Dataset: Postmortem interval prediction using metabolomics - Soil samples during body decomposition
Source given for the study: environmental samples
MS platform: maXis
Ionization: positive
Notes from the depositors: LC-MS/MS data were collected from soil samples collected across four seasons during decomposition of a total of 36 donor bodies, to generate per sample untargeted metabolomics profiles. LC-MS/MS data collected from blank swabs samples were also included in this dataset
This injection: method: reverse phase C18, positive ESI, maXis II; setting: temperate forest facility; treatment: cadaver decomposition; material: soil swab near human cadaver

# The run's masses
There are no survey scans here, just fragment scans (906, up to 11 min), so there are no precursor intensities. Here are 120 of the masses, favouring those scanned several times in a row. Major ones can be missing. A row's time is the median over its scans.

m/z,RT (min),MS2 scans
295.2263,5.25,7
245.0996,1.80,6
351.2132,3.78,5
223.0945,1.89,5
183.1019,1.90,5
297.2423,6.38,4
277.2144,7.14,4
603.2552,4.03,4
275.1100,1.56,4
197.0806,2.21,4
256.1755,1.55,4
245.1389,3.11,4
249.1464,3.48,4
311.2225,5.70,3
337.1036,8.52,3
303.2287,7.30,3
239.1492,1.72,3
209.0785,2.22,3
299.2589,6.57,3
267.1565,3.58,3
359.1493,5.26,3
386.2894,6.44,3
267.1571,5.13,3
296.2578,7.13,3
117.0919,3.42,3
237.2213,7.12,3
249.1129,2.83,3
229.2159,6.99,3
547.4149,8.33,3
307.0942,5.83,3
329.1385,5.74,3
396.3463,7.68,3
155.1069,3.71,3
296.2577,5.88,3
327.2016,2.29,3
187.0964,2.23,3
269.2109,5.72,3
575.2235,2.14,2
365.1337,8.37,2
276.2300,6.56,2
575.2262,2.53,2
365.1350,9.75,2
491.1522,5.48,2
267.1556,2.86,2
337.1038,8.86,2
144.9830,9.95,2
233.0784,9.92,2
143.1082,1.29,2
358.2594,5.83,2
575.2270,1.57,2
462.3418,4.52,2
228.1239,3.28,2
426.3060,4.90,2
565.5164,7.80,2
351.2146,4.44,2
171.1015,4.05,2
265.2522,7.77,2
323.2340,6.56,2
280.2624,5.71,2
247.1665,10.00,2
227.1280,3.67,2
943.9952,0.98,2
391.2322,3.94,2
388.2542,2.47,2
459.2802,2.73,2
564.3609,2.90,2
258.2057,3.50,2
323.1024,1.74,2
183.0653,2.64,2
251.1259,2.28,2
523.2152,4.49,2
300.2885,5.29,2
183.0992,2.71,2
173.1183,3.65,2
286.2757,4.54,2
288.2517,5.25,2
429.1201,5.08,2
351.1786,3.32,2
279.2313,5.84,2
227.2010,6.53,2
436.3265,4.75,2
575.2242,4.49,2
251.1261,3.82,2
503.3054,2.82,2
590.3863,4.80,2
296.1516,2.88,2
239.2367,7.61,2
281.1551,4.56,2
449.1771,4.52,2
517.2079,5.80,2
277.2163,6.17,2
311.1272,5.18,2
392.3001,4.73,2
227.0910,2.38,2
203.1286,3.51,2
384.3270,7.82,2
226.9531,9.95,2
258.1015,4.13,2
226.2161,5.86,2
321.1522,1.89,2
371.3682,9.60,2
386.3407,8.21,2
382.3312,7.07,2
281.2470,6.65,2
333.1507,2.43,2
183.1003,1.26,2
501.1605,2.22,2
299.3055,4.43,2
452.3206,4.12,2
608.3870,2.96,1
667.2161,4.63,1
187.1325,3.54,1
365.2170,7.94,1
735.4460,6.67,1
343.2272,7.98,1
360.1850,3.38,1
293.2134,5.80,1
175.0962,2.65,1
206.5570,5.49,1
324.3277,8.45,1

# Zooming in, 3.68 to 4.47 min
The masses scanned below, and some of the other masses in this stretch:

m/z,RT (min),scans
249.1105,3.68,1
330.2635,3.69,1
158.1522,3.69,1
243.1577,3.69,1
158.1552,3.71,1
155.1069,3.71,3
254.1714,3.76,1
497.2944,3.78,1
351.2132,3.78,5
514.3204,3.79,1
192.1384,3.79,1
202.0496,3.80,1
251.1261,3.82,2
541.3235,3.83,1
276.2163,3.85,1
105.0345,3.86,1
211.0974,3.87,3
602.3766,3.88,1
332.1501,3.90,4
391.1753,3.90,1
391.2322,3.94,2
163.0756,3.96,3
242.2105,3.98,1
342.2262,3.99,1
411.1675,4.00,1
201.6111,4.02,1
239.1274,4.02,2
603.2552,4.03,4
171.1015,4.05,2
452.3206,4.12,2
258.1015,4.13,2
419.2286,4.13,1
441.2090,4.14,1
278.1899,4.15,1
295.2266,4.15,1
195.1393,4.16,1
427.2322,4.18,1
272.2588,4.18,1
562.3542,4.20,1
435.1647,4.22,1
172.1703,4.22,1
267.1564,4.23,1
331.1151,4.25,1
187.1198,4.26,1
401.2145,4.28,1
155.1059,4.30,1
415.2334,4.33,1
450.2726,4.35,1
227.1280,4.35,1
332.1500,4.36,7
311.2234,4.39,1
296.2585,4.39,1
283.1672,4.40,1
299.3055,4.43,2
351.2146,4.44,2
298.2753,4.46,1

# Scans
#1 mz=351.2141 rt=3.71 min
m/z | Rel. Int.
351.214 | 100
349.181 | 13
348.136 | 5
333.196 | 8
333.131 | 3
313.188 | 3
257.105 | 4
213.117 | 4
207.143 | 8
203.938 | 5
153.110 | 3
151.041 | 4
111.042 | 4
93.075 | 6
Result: Ion formula probably C18H32NaO5+. A better scan would help confirm this.

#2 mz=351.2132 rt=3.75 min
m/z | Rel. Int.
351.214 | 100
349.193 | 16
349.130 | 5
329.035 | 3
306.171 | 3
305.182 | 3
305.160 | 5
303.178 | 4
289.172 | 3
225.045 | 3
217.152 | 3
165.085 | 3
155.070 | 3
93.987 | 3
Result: Ion formula probably C18H32NaO5+. A better scan would help confirm this.

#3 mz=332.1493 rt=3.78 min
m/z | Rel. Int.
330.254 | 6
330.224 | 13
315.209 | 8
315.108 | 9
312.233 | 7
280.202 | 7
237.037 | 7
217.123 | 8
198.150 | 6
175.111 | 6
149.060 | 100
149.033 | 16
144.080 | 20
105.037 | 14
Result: Ion formula probably C18H22NO5+. Confidence 0.60.
Peaks:
- 217.123 = C14H17O2+
- 175.111 = C12H15O+
- 149.060 = C9H9O2+
- 144.080 = C10H10N+
Possible structures for C18H18O5 [M+NH4]+ (probability):
- Diethylene glycol dibenzoate, O=C(OCCOCCOC(=O)c1ccccc1)c1ccccc1: 20%
- something else: 80%

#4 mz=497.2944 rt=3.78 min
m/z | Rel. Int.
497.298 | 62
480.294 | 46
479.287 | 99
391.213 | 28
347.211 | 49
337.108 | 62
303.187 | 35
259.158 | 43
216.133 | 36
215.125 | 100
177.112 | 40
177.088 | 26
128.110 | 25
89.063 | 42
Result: Mass differences fit H2O to 479.287.

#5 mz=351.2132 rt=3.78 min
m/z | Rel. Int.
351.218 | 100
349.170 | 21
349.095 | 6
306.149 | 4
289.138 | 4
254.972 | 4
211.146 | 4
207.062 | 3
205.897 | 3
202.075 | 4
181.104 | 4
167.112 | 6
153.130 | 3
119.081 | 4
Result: Ion formula probably C18H32NaO5+. A better scan would help confirm this.

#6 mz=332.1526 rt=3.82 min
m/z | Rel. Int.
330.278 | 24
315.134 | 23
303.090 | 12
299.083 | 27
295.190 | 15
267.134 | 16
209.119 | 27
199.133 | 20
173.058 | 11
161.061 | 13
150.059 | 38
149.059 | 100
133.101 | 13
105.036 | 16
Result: Formula candidates: C15H26NO5S+ 0.12.

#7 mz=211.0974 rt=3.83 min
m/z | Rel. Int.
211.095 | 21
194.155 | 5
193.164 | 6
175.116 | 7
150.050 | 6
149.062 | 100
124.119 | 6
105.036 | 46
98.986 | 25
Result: Ion formula probably C11H15O4+. A better scan would help confirm this. Much of the strong signal is not assigned to this ion.

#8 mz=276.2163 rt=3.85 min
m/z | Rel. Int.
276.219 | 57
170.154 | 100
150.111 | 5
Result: Ion C14H30NO4+, likely [M+H]+ of C14H29NO4; structure open. A better scan would help confirm this. Confidence 0.72.
Peaks:
- 276.219 = C14H30NO4+ (precursor)
- 170.154 = C10H20NO+
- 150.111 = C6H16NO3+
Possible structures for C14H29NO4 [M+H]+ (probability):
- N-[2-[2-(2-hydroxyethoxy)ethoxy]ethyl]octanamide, CCCCCCCC(=O)NCCOCCOCCO: 11%
- something else: 89%

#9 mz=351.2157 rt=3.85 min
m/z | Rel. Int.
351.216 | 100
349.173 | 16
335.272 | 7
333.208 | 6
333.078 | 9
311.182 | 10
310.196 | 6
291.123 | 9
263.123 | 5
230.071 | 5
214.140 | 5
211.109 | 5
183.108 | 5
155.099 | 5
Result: Ion formula probably C20H31O5+.

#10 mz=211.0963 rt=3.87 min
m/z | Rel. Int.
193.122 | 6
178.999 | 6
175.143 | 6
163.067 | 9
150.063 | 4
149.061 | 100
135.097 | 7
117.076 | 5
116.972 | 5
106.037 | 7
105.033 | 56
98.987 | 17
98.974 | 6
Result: Likely 2-(2-Hydroxyethoxy)ethyl benzoate, O=C(OCCOCCO)c1ccccc1 (C11H14O4, [M+H]+). Confidence 0.77. Class: Benzene and substituted derivatives. A better scan would help confirm this.
Peaks:
- 149.061 = C9H9O2+ (piece *CCOC(=O)c1ccccc1)
- 105.033 = C7H5O+ benzoyl
Possible structures for C11H14O4 [M+H]+ (probability):
- 2-(2-Hydroxyethoxy)ethyl benzoate, O=C(OCCOCCO)c1ccccc1: 77%
- something else: 23%

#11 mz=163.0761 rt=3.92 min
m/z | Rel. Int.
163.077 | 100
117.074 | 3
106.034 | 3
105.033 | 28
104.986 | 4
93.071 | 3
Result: Ion C10H11O2+, likely [M+H]+ of C10H10O2; structure open. Confidence 0.76.
Peaks:
- 105.033 = C7H5O+
- 93.071 = C7H9+
Possible structures for C10H10O2 [M+H]+ (probability):
- Benzoylacetone, CC(=O)CC(=O)c1ccccc1: 34%
- Allyl benzoate, C=CCOC(=O)c1ccccc1: 6%
- 1-(7-methoxycyclohepta-1,3,4,6-tetraen-1-yl)ethanone, COC1=CC=C=CC=C1C(C)=O: 4%
- something else: 56%

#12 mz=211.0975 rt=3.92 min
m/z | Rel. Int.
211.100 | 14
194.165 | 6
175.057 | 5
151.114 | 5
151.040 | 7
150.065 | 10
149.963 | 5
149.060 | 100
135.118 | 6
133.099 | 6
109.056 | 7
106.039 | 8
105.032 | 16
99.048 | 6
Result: Ion C11H15O4+, likely [M+H]+ of C11H14O4; structure open. A better scan would help confirm this. Confidence 0.82.
Peaks:
- 151.040 = C8H7O3+
- 149.060 = C9H9O2+
- 105.032 = C7H5O+
Possible structures for C11H14O4 [M+H]+ (probability):
- 2-(2-Hydroxyethoxy)ethyl benzoate, O=C(OCCOCCO)c1ccccc1: 22%
- 2-(methoxymethoxy)ethyl benzoate, COCOCCOC(=O)c1ccccc1: 4%
- something else: 74%

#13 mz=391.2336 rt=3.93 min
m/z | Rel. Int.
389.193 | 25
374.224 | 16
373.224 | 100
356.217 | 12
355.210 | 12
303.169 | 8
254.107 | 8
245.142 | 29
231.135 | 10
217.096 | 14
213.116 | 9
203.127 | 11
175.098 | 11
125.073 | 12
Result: Mass differences fit H2O to 373.224, 2 H2O to 355.210.

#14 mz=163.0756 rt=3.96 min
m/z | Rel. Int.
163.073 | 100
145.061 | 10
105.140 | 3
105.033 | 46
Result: Ion C10H11O2+, likely [M+H]+ of C10H10O2; structure open. Confidence 0.88.
Peaks:
- 105.033 = C7H5O+
Possible structures for C10H10O2 [M+H]+ (probability):
- Benzoylacetone, CC(=O)CC(=O)c1ccccc1: 41%
- Allyl benzoate, C=CCOC(=O)c1ccccc1: 6%
- 1-(7-methoxycyclohepta-1,3,4,6-tetraen-1-yl)ethanone, COC1=CC=C=CC=C1C(C)=O: 6%
- something else: 47%

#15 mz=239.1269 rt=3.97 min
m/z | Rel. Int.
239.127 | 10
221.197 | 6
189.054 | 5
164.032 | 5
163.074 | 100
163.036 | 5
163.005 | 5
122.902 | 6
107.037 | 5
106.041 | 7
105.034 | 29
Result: Ion C13H19O4+, likely [M+H]+ of C13H18O4; structure open. Confidence 0.93. Class: Benzene and substituted derivatives. A better scan would help confirm this.
Peaks:
- 239.127 = C13H19O4+ (precursor)
- 163.074 = C10H11O2+
- 105.034 = C7H5O+
Possible structures for C13H18O4 [M+H]+ (probability):
- 1-(2-hydroxypropoxy)propan-2-yl benzoate, CC(O)COCC(C)OC(=O)c1ccccc1: 17%
- 1-(1-hydroxypropan-2-yloxy)propan-2-yl benzoate, CC(CO)OCC(C)OC(=O)c1ccccc1: 8%
- 2-(2-hydroxypropoxy)propyl benzoate, CC(O)COC(C)COC(=O)c1ccccc1: 8%
- 3-(3-hydroxypropoxy)propyl benzoate, O=C(OCCCOCCCO)c1ccccc1: 5%
- 2-(1-hydroxypropan-2-yloxy)propyl benzoate, CC(CO)OC(C)COC(=O)c1ccccc1: 4%
- something else: 58%

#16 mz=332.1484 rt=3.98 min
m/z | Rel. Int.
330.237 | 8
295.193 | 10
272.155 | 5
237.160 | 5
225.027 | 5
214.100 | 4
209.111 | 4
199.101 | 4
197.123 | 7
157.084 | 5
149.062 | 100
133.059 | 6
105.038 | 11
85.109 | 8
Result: Ion formula probably C18H22NO5+. Confidence 0.59.
Peaks:
- 149.062 = C9H9O2+

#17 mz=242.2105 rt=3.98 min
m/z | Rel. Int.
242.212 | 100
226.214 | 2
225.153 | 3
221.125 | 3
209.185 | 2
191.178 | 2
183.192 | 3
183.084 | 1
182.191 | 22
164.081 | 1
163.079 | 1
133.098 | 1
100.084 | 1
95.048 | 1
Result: Ion formula probably C14H28NO2+. Confidence 0.61.
Peaks:
- 242.212 = C14H28NO2+ (precursor)
- 182.191 = C12H24N+
- 95.048 = C6H7O+

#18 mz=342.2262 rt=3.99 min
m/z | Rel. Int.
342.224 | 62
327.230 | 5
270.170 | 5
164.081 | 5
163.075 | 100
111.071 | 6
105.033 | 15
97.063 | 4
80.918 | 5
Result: Ion formula probably C18H32NO5+. Confidence 0.57.
Peaks:
- 342.224 = C18H32NO5+ (precursor)
- 270.170 = C14H24NO4+
- 163.075 = C10H11O2+
- 105.033 = C7H5O+

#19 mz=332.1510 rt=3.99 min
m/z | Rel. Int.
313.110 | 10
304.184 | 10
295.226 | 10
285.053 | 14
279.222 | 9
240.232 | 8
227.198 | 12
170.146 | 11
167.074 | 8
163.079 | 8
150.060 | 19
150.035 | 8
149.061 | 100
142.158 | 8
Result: Likely Diethylene glycol dibenzoate, O=C(OCCOCCOC(=O)c1ccccc1)c1ccccc1 (C18H18O5, [M+NH4]+). Confidence 0.83. Class: Benzene and substituted derivatives. A better scan would help confirm this.
Peaks:
- 149.061 = C9H9O2+ (piece *CCOC(=O)c1ccccc1)
Possible structures for C18H18O5 [M+NH4]+ (probability):
- Diethylene glycol dibenzoate, O=C(OCCOCCOC(=O)c1ccccc1)c1ccccc1: 83%
- something else: 17%

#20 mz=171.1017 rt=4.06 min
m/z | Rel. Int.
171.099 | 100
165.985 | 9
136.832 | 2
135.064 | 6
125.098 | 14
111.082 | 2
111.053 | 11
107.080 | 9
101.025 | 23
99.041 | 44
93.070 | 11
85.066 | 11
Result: Ion formula probably C9H15O3+.

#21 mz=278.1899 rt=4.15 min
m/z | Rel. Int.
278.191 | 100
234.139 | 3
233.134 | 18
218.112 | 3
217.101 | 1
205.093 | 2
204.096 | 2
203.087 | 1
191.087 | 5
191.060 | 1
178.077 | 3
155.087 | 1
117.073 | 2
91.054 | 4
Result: Composition C20H24N+; not identified further. Confidence 1.00.
Peaks:
- 278.191 = C20H24N+ (precursor)
- 233.134 = C18H17+
- 191.087 = C15H11+
- 155.087 = C12H11+
- 91.054 = C7H7+

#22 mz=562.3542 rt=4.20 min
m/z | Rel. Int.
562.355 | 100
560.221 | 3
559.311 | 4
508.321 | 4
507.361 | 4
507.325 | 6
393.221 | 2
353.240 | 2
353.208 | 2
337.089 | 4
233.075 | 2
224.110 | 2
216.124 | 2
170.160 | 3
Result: Mass differences fit 3 H2O to 508.321.

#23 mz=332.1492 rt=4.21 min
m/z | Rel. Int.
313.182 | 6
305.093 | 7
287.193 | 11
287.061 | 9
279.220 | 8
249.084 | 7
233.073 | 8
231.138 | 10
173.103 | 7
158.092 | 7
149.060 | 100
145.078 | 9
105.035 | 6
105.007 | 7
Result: Ion formula probably C18H22NO5+. Confidence 0.61.
Peaks:
- 231.138 = C15H19O2+
- 149.060 = C9H9O2+
- 105.035 = C7H5O+

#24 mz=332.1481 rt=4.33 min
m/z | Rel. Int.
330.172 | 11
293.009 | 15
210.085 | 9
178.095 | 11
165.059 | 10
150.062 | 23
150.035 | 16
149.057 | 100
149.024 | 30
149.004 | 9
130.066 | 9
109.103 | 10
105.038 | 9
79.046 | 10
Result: Ion formula probably C18H22NO5+. A better scan would help confirm this. Much of the strong signal is not assigned to this ion.

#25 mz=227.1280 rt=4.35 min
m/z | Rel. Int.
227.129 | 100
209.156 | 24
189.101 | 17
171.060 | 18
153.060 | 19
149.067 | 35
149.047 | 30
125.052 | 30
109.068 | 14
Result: Ion formula probably C12H19O4+. Possibly formed in the source. Much of the strong signal is not assigned to this ion.

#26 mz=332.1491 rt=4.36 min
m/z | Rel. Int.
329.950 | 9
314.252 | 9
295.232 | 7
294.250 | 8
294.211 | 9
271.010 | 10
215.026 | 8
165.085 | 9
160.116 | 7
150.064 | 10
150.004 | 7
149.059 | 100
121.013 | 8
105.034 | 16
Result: Ion formula probably C18H22NO5+. Confidence 0.58.
Peaks:
- 149.059 = C9H9O2+
- 121.013 = C3H5O5+
- 105.034 = C7H5O+

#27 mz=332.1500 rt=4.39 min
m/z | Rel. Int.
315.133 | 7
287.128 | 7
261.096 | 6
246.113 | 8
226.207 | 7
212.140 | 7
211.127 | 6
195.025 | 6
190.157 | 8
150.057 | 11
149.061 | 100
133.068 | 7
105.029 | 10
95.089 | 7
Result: Composition C18H22NO5+; not identified further. A better scan would help confirm this. Confidence 0.95.
Peaks:
- 287.128 = C17H19O4+
- 246.113 = C14H16NO3+
- 149.061 = C9H9O2+

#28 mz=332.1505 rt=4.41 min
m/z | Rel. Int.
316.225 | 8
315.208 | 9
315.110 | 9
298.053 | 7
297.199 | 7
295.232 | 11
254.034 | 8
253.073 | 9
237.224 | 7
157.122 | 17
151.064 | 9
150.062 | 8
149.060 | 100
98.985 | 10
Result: Ion formula probably C18H22NO5+. A better scan would help confirm this. Confidence 0.83.
Peaks:
- 157.122 = C9H17O2+
- 149.060 = C9H9O2+

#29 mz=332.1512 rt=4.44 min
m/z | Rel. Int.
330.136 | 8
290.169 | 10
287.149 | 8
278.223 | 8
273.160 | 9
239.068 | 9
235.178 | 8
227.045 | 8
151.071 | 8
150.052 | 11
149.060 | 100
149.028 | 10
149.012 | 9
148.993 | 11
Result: Ion formula probably C18H22NO5+. A better scan would help confirm this. Confidence 0.81.
Peaks:
- 239.068 = C15H11O3+
- 149.060 = C9H9O2+

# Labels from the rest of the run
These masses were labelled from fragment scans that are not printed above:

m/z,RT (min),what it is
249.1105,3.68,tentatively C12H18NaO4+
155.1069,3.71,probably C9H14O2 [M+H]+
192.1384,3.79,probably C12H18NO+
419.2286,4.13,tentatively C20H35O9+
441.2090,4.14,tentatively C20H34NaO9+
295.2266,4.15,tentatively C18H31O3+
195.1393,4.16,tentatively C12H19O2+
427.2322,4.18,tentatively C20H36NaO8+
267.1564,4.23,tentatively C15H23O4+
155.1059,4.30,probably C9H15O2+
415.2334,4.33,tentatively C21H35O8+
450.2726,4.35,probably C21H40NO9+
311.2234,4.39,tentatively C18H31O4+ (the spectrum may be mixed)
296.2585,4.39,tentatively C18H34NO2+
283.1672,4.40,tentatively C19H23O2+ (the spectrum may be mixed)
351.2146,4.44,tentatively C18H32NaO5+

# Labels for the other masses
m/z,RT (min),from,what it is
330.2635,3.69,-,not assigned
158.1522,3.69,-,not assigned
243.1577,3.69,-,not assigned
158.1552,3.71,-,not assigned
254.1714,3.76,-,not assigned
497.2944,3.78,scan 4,not assigned
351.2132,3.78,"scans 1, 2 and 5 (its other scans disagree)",tentatively C18H32NaO5+
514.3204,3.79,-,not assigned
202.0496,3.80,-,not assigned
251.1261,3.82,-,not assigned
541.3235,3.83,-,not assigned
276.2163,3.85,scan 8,probably C14H29NO4 [M+H]+
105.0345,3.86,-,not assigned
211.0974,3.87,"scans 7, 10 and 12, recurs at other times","likely 2-(2-Hydroxyethoxy)ethyl benzoate, C11H14O4 [M+H]+, usually a lab contaminant (perhaps background, or a peak's tail)"
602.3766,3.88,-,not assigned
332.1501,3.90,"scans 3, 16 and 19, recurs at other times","likely Diethylene glycol dibenzoate, C18H18O5 [M+NH4]+, usually a lab contaminant (perhaps background, or a peak's tail)"
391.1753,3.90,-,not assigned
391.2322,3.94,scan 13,not assigned
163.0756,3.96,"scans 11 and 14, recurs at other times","probably C10H10O2 [M+H]+ (perhaps background, or a peak's tail)"
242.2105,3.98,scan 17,tentatively C14H28NO2+
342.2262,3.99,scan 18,tentatively C18H32NO5+
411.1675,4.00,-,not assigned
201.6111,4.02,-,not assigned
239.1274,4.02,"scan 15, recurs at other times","probably C13H18O4 [M+H]+ (perhaps background, or a peak's tail)"
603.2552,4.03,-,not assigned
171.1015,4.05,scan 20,tentatively C9H15O3+
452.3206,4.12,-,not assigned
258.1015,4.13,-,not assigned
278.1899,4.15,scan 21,C20H24N+
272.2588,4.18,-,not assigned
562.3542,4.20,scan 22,not assigned
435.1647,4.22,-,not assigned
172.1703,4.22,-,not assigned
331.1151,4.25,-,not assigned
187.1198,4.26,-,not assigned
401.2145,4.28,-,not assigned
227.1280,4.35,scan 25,tentatively C12H19O4+ (the spectrum may be mixed)
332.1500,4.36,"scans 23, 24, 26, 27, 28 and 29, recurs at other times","tentatively C18H22NO5+ (perhaps background, or a peak's tail)"
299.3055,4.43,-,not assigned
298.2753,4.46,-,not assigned